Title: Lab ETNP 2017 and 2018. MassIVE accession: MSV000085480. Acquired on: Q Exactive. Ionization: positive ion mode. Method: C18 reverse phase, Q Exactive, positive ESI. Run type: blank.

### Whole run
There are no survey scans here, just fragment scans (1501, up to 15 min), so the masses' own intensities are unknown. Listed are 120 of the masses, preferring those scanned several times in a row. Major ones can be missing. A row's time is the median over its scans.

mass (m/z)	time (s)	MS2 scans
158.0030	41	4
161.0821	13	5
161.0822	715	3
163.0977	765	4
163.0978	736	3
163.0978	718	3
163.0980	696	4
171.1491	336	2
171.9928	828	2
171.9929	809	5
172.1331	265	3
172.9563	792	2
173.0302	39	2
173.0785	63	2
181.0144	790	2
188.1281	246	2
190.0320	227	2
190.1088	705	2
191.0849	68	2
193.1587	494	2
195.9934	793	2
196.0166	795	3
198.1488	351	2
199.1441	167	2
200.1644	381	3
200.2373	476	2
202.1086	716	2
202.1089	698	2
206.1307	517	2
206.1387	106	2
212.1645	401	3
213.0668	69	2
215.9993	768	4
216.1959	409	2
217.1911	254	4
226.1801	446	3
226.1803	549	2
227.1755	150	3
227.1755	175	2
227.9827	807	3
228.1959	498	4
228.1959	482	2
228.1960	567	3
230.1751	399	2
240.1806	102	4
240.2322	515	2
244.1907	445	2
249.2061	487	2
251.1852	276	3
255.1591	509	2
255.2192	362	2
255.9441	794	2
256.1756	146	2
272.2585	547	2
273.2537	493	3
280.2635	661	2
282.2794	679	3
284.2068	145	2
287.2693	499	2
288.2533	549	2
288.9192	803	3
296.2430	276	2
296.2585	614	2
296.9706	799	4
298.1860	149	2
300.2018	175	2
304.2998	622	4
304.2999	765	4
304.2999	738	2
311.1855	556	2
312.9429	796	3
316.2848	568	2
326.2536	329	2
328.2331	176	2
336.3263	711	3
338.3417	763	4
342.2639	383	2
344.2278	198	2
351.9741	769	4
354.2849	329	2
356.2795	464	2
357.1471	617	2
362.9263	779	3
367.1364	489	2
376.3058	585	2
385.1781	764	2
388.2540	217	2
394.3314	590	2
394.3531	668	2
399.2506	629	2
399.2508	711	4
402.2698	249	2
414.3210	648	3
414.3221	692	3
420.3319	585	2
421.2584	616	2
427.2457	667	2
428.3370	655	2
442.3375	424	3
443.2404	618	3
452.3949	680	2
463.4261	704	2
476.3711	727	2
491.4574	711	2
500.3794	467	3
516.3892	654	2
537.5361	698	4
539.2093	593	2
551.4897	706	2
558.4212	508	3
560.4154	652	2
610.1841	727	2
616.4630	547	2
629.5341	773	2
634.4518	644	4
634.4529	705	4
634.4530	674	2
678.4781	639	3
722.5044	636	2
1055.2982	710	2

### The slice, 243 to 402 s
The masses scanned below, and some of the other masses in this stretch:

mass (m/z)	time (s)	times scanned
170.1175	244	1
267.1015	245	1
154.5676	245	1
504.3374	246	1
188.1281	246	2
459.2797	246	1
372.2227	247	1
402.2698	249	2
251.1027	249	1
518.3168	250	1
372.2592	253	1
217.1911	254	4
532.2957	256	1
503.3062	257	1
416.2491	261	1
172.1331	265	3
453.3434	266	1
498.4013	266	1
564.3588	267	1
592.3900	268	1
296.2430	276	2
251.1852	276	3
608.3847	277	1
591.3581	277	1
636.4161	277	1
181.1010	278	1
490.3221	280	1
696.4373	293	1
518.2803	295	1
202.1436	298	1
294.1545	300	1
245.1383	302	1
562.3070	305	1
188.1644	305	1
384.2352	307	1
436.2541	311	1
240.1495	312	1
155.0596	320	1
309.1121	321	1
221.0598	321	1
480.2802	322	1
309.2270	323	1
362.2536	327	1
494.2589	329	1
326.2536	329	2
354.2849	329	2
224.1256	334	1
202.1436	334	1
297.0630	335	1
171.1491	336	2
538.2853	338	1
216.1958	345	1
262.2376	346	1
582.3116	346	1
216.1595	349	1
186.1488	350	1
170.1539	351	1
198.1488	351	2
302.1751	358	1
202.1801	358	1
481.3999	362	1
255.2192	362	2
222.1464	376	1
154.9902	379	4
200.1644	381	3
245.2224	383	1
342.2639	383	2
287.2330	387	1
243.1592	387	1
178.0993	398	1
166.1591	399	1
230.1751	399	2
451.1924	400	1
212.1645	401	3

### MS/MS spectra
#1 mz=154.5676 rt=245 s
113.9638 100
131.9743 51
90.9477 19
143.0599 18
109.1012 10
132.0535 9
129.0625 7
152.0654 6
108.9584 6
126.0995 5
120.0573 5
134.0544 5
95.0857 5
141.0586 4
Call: No formula scored well. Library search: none.

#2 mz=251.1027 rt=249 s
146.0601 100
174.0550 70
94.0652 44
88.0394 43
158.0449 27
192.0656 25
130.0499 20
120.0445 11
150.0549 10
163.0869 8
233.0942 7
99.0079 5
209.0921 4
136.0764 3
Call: [M+H]+ of C12H14N2O4; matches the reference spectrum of c1ccc(C(=O)CC(NC(C)=O)C(=O)O)c(N)c1. Stereochemistry is not determined.
Peak formulas, by exact mass:
  88.0394 C3H6NO2+
  94.0652 C6H8N+
  99.0079 C4H3O3+
  120.0445 C7H6NO+
  130.0499 C5H8NO3+
  136.0764 C8H10NO+
  146.0601 C9H8NO+
  150.0549 C8H8NO2+
  158.0449 C6H8NO4+ (loss of C6H7N)
  163.0869 C9H11N2O+ (loss of C3H4O3)
  174.0550 C10H8NO2+ (loss of C2H7NO2)
  192.0656 C10H10NO3+ (loss of C2H5NO)
  209.0921 C10H13N2O3+ (loss of C2H2O)

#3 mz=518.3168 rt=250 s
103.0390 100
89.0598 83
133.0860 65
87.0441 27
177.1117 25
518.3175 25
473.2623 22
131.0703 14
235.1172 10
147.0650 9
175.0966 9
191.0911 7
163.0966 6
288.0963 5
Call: Likely formula C22H44O12 ([M+NH4]+, ion C22H48NO12+). Class: Carboxylic acids and derivatives.
Peak formulas, by exact mass:
  87.0441 C4H7O2+
  89.0598 C4H9O2+
  103.0390 C4H7O3+
  131.0703 C6H11O3+
  133.0860 C6H13O3+
  147.0650 C6H11O4+
  163.0966 C7H15O4+
  175.0966 C8H15O4+
  177.1117 C8H17O4+
  191.0911 C8H15O5+
  235.1172 C10H19O6+
  518.3175 C22H48NO12+ precursor
Candidates for C22H44O12 [M+NH4]+, with the chance of each:
  CCOC(=O)COCCOCCOCCOCCOCCOCCOCCOCCOCCO (in silico): 20%
  COC(=O)CCOCCOCCOCCOCCOCCOCCOCCOCCOCCO: 3%
  not listed: 77%

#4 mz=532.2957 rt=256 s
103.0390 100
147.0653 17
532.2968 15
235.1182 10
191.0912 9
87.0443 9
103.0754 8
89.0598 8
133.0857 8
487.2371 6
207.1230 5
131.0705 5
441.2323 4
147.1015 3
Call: Likely formula C22H42O13 ([M+NH4]+, ion C22H46NO13+). Class: Carboxylic acids and derivatives.
Peak formulas, by exact mass:
  87.0443 C4H7O2+
  89.0598 C4H9O2+
  103.0390 C4H7O3+
  103.0754 C5H11O2+
  131.0705 C6H11O3+
  133.0857 C6H13O3+
  147.0653 C6H11O4+
  191.0912 C8H15O5+
  207.1230 C9H19O5+
  235.1182 C10H19O6+
  487.2371 C20H39O13+ (loss of C2H7N)
  532.2968 C22H46NO13+ precursor
Candidates for C22H42O13 [M+NH4]+, with the chance of each:
  COC(=O)CCOCCOCCOCCOCCOCCOCCOCCOCCOCC(=O)O: 21%
  O=CCOCCOCCOCCOCCOCCOCCOCCOCCOCCOCC(=O)O: 18%
  COC(=O)COCCOCCOCCOCCOCCOCCOCCOCCOCC(=O)OC: 6%
  CC(=O)OCCOCCOCCOCCOCCOCCOCCOCCOCCOCC(=O)O: 6%
  not listed: 49%

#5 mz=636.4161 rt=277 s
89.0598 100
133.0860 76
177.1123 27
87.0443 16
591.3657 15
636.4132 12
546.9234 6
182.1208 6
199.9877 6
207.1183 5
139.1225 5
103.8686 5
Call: Likely formula C28H58O14 ([M+NH4]+, ion C28H62NO14+). Class: Organooxygen compounds.
Peak formulas, by exact mass:
  87.0443 C4H7O2+
  89.0598 C4H9O2+
  133.0860 C6H13O3+
  177.1123 C8H17O4+
  636.4132 C28H62NO14+ precursor
Candidates for C28H58O14 [M+NH4]+, with the chance of each:
  CCOCCOCCOCCOCCOCCOCCOCCOCCOCCOCCOCCOCCOCCO: 19%
  OCCOCCOCCOCCOCCOCCOCCCCOCCOCCOCCOCCOCCOCCO (in silico): 13%
  not listed: 68%

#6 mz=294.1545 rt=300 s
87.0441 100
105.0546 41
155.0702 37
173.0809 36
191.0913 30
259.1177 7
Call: [M+NH4]+ of C12H20O7; best candidate, uncertain: 3R-[3R-(3R-Hydroxybutyryloxy)-butyryloxy)buteric acid, CC(O)CC(=O)OC(C)CC(=O)OC(C)CC(=O)O. Class: Carboxylic acids and derivatives.
Peak formulas, by exact mass:
  87.0441 C4H7O2+
  105.0546 C4H9O3+
  155.0702 C8H11O3+
  173.0809 C8H13O4+
  191.0913 C8H15O5+
  259.1177 C12H19O6+ (loss of H2O + NH3)
Candidates for C12H20O7 [M+NH4]+, with the chance of each:
  3R-[3R-(3R-Hydroxybutyryloxy)-butyryloxy)buteric acid, CC(O)CC(=O)OC(C)CC(=O)OC(C)CC(=O)O: 70%
  not listed: 30%

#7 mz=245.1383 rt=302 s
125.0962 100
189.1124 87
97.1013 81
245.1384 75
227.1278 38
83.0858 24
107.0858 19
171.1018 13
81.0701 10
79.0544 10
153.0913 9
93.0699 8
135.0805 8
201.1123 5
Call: Level 3: related to the [M+H]+ ion of Diethyl 2-methyl-3-oxosuccinate, CCOC(=O)C(=O)C(C)C(=O)OCC, with +C3H6 (+42.0470 Da). Likely C12H20O5, observed as [M+H]+. The link is tentative.
Peak formulas, by exact mass:
  79.0544 C6H7+
  81.0701 C6H9+
  83.0858 C6H11+
  93.0699 C7H9+
  97.1013 C7H13+
  107.0858 C8H11+
  125.0962 C8H13O+
  135.0805 C9H11O+
  153.0913 C9H13O2+ (loss of C3H8O3)
  171.1018 C9H15O3+ (loss of C3H6O2)
  189.1124 C9H17O4+ (loss of C3H4O)
  245.1384 C12H21O5+ precursor

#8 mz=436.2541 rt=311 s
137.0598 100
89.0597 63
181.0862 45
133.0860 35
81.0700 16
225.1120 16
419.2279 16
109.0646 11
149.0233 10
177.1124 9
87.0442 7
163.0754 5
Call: Likely formula C20H34O9 ([M+NH4]+, ion C20H38NO9+). Class: Phenol ethers.
Peak formulas, by exact mass:
  81.0700 C6H9+
  87.0442 C4H7O2+
  89.0597 C4H9O2+
  109.0646 C7H9O+
  133.0860 C6H13O3+
  137.0598 C8H9O2+
  149.0233 C8H5O3+
  163.0754 C10H11O2+
  177.1124 C8H17O4+
  181.0862 C10H13O3+
  225.1120 C12H17O4+
  419.2279 C20H35O9+ (loss of NH3)

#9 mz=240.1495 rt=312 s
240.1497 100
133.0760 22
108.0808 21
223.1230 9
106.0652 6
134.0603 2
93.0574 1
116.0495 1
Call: Level 2: Ditolylguanidine | C15H17N3 | [M+H]+ | Cc1ccccc1NC(=N)Nc1ccccc1C Isomers are not excluded.
Peak formulas, by exact mass:
  106.0652 C7H8N+
  108.0808 C7H10N+
  116.0495 C8H6N+
  133.0760 C8H9N2+
  223.1230 C15H15N2+ (loss of NH3)
  240.1497 C15H18N3+ precursor

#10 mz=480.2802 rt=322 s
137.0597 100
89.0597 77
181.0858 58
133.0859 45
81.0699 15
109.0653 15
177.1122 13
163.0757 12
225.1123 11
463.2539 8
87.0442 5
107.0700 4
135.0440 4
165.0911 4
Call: Likely formula C22H38O10 ([M+NH4]+, ion C22H42NO10+).
Peak formulas, by exact mass:
  81.0699 C6H9+
  87.0442 C4H7O2+
  89.0597 C4H9O2+
  109.0653 C7H9O+
  133.0859 C6H13O3+
  137.0597 C8H9O2+
  163.0757 C10H11O2+
  177.1122 C8H17O4+
  181.0858 C10H13O3+
  225.1123 C12H17O4+
  463.2539 C22H39O10+ (loss of NH3)
Candidates for C22H38O10 [M+NH4]+, with the chance of each:
  OCCOCCOCCOCCOc1ccc(OCCOCCOCCOCCO)cc1: 15%
  OCCOCCOCCOCCOc1ccccc1OCCOCCOCCOCCO: 9%
  OCCOCCOCCOCCOCCOCCOCCOCCOc1ccc(O)cc1 (in silico): 8%
  OCCOCCOCCOCCOCCOCCOCCOCCOc1ccccc1O (in silico): 5%
  not listed: 63%

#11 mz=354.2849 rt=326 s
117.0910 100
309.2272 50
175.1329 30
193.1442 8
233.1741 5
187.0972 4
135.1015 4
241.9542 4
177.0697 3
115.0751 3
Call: Likely formula C17H36O6 ([M+NH4]+, ion C17H40NO6+).
Peak formulas, by exact mass:
  117.0910 C6H13O2+
  175.1329 C9H19O3+
  187.0972 C9H15O4+
  193.1442 C9H21O4+
  309.2272 C15H33O6+ (loss of C2H7N)
Candidates for C17H36O6 [M+NH4]+, with the chance of each:
  CCOCC(C)OCC(C)OCC(C)OCC(C)OCC(C)O: 43%
  CCOC(C)COC(C)COC(C)COC(C)COC(C)CO: 11%
  CCOCCCOCCCOCCCOCCCOCCCO (in silico): 3%
  not listed: 43%

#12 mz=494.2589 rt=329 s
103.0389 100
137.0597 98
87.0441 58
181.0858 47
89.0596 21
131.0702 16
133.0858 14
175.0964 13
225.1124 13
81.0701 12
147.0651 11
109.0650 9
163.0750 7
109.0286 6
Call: Likely formula C22H36O11 ([M+NH4]+, ion C22H40NO11+).
Peak formulas, by exact mass:
  81.0701 C6H9+
  87.0441 C4H7O2+
  89.0596 C4H9O2+
  103.0389 C4H7O3+
  109.0286 C6H5O2+
  109.0650 C7H9O+
  131.0702 C6H11O3+
  133.0858 C6H13O3+
  137.0597 C8H9O2+
  147.0651 C6H11O4+
  163.0750 C10H11O2+
  175.0964 C8H15O4+
  181.0858 C10H13O3+
  225.1124 C12H17O4+
Candidates for C22H36O11 [M+NH4]+, with the chance of each:
  O=C(O)COCCOCCOCCOCCOCCOCCOCCOc1ccc(O)cc1 (in silico): 12%
  not listed: 88%

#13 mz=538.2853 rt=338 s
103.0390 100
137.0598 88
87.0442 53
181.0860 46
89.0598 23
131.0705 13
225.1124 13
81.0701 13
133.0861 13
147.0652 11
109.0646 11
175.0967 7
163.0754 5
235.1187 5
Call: Ion formula probably C24H44NO12+.
Peak formulas, by exact mass:
  81.0701 C6H9+
  87.0442 C4H7O2+
  89.0598 C4H9O2+
  103.0390 C4H7O3+
  109.0646 C7H9O+
  131.0705 C6H11O3+
  133.0861 C6H13O3+
  137.0598 C8H9O2+
  147.0652 C6H11O4+
  163.0754 C10H11O2+
  175.0967 C8H15O4+
  181.0860 C10H13O3+
  225.1124 C12H17O4+
  235.1187 C10H19O6+

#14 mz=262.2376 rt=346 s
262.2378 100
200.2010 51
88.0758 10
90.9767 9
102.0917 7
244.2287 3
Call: [M+H]+ of C14H31NO3; best candidate, uncertain: 2-[2-(2-hydroxyethoxy)ethyl-octylamino]ethanol, CCCCCCCCN(CCO)CCOCCO. Class: Organonitrogen compounds.
Peak formulas, by exact mass:
  88.0758 C4H10NO+
  102.0917 C5H12NO+
  200.2010 C12H26NO+ (loss of C2H6O2)
  262.2378 C14H32NO3+ precursor
Candidates for C14H31NO3 [M+H]+, with the chance of each:
  2-[2-(2-hydroxyethoxy)ethyl-octylamino]ethanol, CCCCCCCCN(CCO)CCOCCO: 69%
  not listed: 31%

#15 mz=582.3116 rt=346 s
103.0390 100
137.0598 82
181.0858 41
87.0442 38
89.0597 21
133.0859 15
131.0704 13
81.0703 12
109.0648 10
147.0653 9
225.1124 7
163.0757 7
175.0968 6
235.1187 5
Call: Likely formula C26H44O13 ([M+NH4]+, ion C26H48NO13+).
Peak formulas, by exact mass:
  81.0703 C6H9+
  87.0442 C4H7O2+
  89.0597 C4H9O2+
  103.0390 C4H7O3+
  109.0648 C7H9O+
  131.0704 C6H11O3+
  133.0859 C6H13O3+
  137.0598 C8H9O2+
  147.0653 C6H11O4+
  163.0757 C10H11O2+
  175.0968 C8H15O4+
  181.0858 C10H13O3+
  225.1124 C12H17O4+

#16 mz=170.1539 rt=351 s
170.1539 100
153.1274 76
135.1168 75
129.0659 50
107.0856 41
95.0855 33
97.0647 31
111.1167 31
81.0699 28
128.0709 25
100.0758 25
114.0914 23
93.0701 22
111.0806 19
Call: Composition C10H20NO+; not identified further.
Peak formulas, by exact mass:
  81.0699 C6H9+ (loss of C4H11NO)
  93.0701 C7H9+
  95.0855 C7H11+ (loss of C3H9NO)
  97.0647 C6H9O+ (loss of C4H11N)
  100.0758 C5H10NO+ (loss of C5H10)
  107.0856 C8H11+
  111.0806 C7H11O+ (loss of C3H9N)
  111.1167 C8H15+ (loss of C2H5NO)
  114.0914 C6H12NO+ (loss of C4H8)
  135.1168 C10H15+ (loss of H2O + NH3)
  153.1274 C10H17O+ (loss of NH3)
  170.1539 C10H20NO+ precursor

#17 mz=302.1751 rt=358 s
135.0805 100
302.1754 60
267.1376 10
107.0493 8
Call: Composition C18H24NO3+; not identified further. Class: Benzene and substituted derivatives.
Peak formulas, by exact mass:
  107.0493 C7H7O+
  135.0805 C9H11O+
  267.1376 C18H19O2+ (loss of H2O + NH3)
  302.1754 C18H24NO3+ precursor

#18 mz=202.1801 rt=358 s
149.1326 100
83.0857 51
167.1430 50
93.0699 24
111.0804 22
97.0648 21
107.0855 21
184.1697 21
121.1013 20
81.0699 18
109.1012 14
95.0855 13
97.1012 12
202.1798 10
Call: Composition C11H24NO2+; not identified further.
Peak formulas, by exact mass:
  81.0699 C6H9+
  83.0857 C6H11+
  93.0699 C7H9+
  95.0855 C7H11+
  97.0648 C6H9O+
  97.1012 C7H13+
  107.0855 C8H11+
  109.1012 C8H13+
  111.0804 C7H11O+
  121.1013 C9H13+
  149.1326 C11H17+ (loss of 2 H2O + NH3)
  167.1430 C11H19O+ (loss of H2O + NH3)
  184.1697 C11H22NO+ (loss of H2O)
  202.1798 C11H24NO2+ precursor

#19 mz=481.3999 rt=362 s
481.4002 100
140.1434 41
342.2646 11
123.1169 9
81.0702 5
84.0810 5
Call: Bis(2,2,6,6-tetramethyl-4-piperidyl)sebacate, C28H52N2O4, [M+H]+, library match (level 2). SMILES CC1(C)CC(OC(=O)CCCCCCCCC(=O)OC2CC(C)(C)NC(C)(C)C2)CC(C)(C)N1.
Peak formulas, by exact mass:
  81.0702 C6H9+
  84.0810 C5H10N+ tetrahydropyridinium (piperidine type)
  123.1169 C9H15+
  140.1434 C9H18N+
  342.2646 C19H36NO4+
  481.4002 C28H53N2O4+ precursor

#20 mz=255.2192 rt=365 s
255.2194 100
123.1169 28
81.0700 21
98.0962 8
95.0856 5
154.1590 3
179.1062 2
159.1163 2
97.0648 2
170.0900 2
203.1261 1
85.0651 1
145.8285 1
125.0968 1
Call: Small ions: 154.1590 C10H20N+, 98.0962 C6H12N+. No formula scored well. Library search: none.

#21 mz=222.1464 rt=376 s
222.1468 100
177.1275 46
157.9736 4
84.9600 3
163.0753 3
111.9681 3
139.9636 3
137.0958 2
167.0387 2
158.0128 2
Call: Composition C11H21NNaO2+; not identified further. Another ion of the same compound would help confirm this.

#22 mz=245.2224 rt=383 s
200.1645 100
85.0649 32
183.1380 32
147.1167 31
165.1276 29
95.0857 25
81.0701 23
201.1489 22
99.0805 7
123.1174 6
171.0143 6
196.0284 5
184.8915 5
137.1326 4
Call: Composition C13H29N2O2+; not identified further. Another ion of the same compound would help confirm this.
Peak formulas, by exact mass:
  81.0701 C6H9+
  85.0649 C5H9O+
  95.0857 C7H11+
  99.0805 C6H11O+
  123.1174 C9H15+
  200.1645 C11H22NO2+ (loss of C2H7N)

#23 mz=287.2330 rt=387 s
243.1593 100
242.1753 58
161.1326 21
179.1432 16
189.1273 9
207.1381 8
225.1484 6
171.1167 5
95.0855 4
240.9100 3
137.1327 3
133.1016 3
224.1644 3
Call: Mass differences fit C2H7N to 242.1753. No formula scored well. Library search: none.

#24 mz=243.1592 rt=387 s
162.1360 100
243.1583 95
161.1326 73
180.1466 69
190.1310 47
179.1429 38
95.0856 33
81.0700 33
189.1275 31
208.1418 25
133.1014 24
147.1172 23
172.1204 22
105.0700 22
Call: Composition C13H23O4+; not identified further. Class: Fatty Acyls.
Peak formulas, by exact mass:
  81.0700 C6H9+
  95.0856 C7H11+
  105.0700 C8H9+
  133.1014 C10H13+
  147.1172 C11H15+
  161.1326 C12H17+
  179.1429 C12H19O+ (loss of CH2O2 + H2O)
  189.1275 C13H17O+ (loss of 3 H2O)
  243.1583 C13H23O4+ precursor

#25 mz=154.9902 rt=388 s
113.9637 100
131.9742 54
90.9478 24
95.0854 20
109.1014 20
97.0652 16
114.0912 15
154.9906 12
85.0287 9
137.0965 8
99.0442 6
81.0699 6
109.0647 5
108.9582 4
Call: Probably not a sample metabolite as such: iron adduct ion, FeC4H7N2O+.

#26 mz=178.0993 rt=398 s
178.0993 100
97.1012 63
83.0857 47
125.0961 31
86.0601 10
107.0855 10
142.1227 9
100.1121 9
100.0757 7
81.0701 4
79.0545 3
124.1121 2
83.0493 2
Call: [M+H]+ of C8H16ClNO; best candidate, uncertain: 8-chlorooctanamide, NC(=O)CCCCCCCCl. Class: Fatty Acyls.
Peak formulas, by exact mass:
  79.0545 C6H7+
  81.0701 C6H9+
  83.0857 C6H11+ (loss of C2H6ClNO)
  86.0601 C4H8NO+ (loss of C4H9Cl)
  97.1012 C7H13+ (loss of CH4ClNO)
  100.0757 C5H10NO+ (loss of C3H7Cl)
  100.1121 C6H14N+ (loss of C2H3ClO)
  142.1227 C8H16NO+ (loss of HCl)
  178.0993 C8H17ClNO+ precursor
Candidates for C8H16ClNO [M+H]+, with the chance of each:
  8-chlorooctanamide, NC(=O)CCCCCCCCl: 64%
  not listed: 36%

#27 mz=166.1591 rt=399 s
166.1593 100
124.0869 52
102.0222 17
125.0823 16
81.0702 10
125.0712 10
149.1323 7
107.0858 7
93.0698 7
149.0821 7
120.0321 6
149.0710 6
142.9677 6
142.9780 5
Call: Ion formula probably C11H20N+. May be an in-source fragment.

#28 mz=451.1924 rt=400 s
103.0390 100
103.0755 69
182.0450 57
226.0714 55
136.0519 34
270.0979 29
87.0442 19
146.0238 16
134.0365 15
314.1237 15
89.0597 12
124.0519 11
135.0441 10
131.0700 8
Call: Small ions: 131.0700 C6H11O3+, 103.0755 C5H11O2+, 103.0390 C4H7O3+, 89.0597 C4H9O2+, 87.0442 C4H7O2+. No formula scored well. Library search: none.

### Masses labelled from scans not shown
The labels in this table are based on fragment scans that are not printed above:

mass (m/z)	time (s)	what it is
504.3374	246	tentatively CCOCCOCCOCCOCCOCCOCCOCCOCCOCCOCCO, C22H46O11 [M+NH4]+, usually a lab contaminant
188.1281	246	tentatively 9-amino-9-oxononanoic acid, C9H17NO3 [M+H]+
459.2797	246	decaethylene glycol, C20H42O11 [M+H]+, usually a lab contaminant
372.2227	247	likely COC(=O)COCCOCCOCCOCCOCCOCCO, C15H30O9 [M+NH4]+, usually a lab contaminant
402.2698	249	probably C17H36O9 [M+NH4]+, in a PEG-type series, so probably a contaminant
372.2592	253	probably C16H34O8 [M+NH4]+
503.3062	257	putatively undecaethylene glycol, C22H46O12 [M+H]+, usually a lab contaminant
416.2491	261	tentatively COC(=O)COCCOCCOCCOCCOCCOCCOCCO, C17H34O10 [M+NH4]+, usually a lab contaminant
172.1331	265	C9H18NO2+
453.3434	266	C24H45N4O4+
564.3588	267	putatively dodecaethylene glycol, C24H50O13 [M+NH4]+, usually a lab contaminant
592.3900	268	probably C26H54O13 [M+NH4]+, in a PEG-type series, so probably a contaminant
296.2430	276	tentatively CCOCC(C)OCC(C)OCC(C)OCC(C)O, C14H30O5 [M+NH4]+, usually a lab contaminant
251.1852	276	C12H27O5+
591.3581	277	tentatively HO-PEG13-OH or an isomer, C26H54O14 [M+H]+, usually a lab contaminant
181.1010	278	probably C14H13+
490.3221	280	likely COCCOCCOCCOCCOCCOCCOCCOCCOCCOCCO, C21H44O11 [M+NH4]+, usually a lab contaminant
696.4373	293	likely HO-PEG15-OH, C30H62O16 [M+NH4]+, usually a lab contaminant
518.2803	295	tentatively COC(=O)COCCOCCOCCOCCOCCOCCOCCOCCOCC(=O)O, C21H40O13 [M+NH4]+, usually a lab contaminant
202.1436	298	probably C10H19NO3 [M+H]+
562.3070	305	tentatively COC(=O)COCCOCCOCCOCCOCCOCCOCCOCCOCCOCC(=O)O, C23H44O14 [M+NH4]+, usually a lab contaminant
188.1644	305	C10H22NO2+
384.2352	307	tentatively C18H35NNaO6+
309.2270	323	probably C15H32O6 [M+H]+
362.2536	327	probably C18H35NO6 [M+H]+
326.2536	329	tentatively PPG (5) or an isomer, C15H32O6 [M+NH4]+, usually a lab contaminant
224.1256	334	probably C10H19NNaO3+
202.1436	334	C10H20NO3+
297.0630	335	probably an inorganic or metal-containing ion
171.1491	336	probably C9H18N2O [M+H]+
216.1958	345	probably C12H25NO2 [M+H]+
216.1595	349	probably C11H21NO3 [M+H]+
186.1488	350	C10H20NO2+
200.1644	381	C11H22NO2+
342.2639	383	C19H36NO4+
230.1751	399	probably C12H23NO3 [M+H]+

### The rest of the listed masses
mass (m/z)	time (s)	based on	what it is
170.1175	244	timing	probably [M+H-H2O]+ of the molecule that gives 188.1281 (tentatively 9-amino-9-oxononanoic acid)
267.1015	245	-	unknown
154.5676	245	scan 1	unknown
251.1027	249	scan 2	putatively CC(=O)NC(CC(=O)c1ccccc1N)C(=O)O, C12H14N2O4 [M+H]+
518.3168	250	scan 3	probably C22H44O12 [M+NH4]+, in a PEG-type series, so probably a contaminant
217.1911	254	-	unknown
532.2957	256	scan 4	probably C22H42O13 [M+NH4]+
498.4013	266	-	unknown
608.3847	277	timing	probably [M+NH4]+ of the molecule that gives 591.3581 (tentatively HO-PEG13-OH or an isomer), usually a lab contaminant
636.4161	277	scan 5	probably C28H58O14 [M+NH4]+, in a PEG-type series, so probably a contaminant
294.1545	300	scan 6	tentatively 3R-[3R-(3R-Hydroxybutyryloxy)-butyryloxy)buteric acid, C12H20O7 [M+NH4]+
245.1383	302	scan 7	probably C12H20O5 [M+H]+
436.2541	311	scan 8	probably C20H34O9 [M+NH4]+
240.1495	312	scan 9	putatively Ditolylguanidine, C15H17N3 [M+H]+, usually a lab contaminant
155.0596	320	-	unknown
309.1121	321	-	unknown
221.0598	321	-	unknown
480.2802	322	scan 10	probably C22H38O10 [M+NH4]+
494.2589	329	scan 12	probably C22H36O11 [M+NH4]+
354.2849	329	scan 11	probably C17H36O6 [M+NH4]+
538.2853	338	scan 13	tentatively C24H44NO12+
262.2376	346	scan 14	tentatively 2-[2-(2-hydroxyethoxy)ethyl-octylamino]ethanol, C14H31NO3 [M+H]+, usually a lab contaminant
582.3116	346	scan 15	probably C26H44O13 [M+NH4]+
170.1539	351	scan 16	C10H20NO+
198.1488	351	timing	probably [M+H-H2O]+ of the molecule that gives 216.1595 (C11H21NO3)
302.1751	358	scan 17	C18H24NO3+
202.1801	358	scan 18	C11H24NO2+
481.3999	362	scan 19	putatively Bis(2,2,6,6-tetramethyl-4-piperidyl)sebacate, C28H52N2O4 [M+H]+, usually a lab contaminant
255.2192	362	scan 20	unknown
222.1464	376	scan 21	probably C11H21NNaO2+
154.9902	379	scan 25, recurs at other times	probably an iron adduct ion (perhaps background, or a peak's tail)
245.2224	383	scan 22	probably C13H29N2O2+
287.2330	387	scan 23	unknown
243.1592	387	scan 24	C13H23O4+
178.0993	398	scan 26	tentatively 8-chlorooctanamide, C8H16ClNO [M+H]+
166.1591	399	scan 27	tentatively C11H20N+
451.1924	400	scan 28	unknown
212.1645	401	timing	probably [M+H-H2O]+ of the molecule that gives 230.1751 (C12H23NO3)

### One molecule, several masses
- At 246 s, 2 masses probably come from one molecule, tentatively 9-amino-9-oxononanoic acid (C9H17NO3): 188.1281 [M+H]+ and 170.1175 [M+H-H2O]+.
- At 277 s, 2 masses probably come from one molecule, tentatively HO-PEG13-OH or an isomer (C26H54O14), usually a lab contaminant: 591.3581 [M+H]+ and 608.3847 [M+NH4]+.
- At 349 s, 2 masses probably come from one molecule, C11H21NO3: 216.1595 [M+H]+ and 198.1488 [M+H-H2O]+.
- At 399 s, 2 masses probably come from one molecule, C12H23NO3: 230.1751 [M+H]+ and 212.1645 [M+H-H2O]+.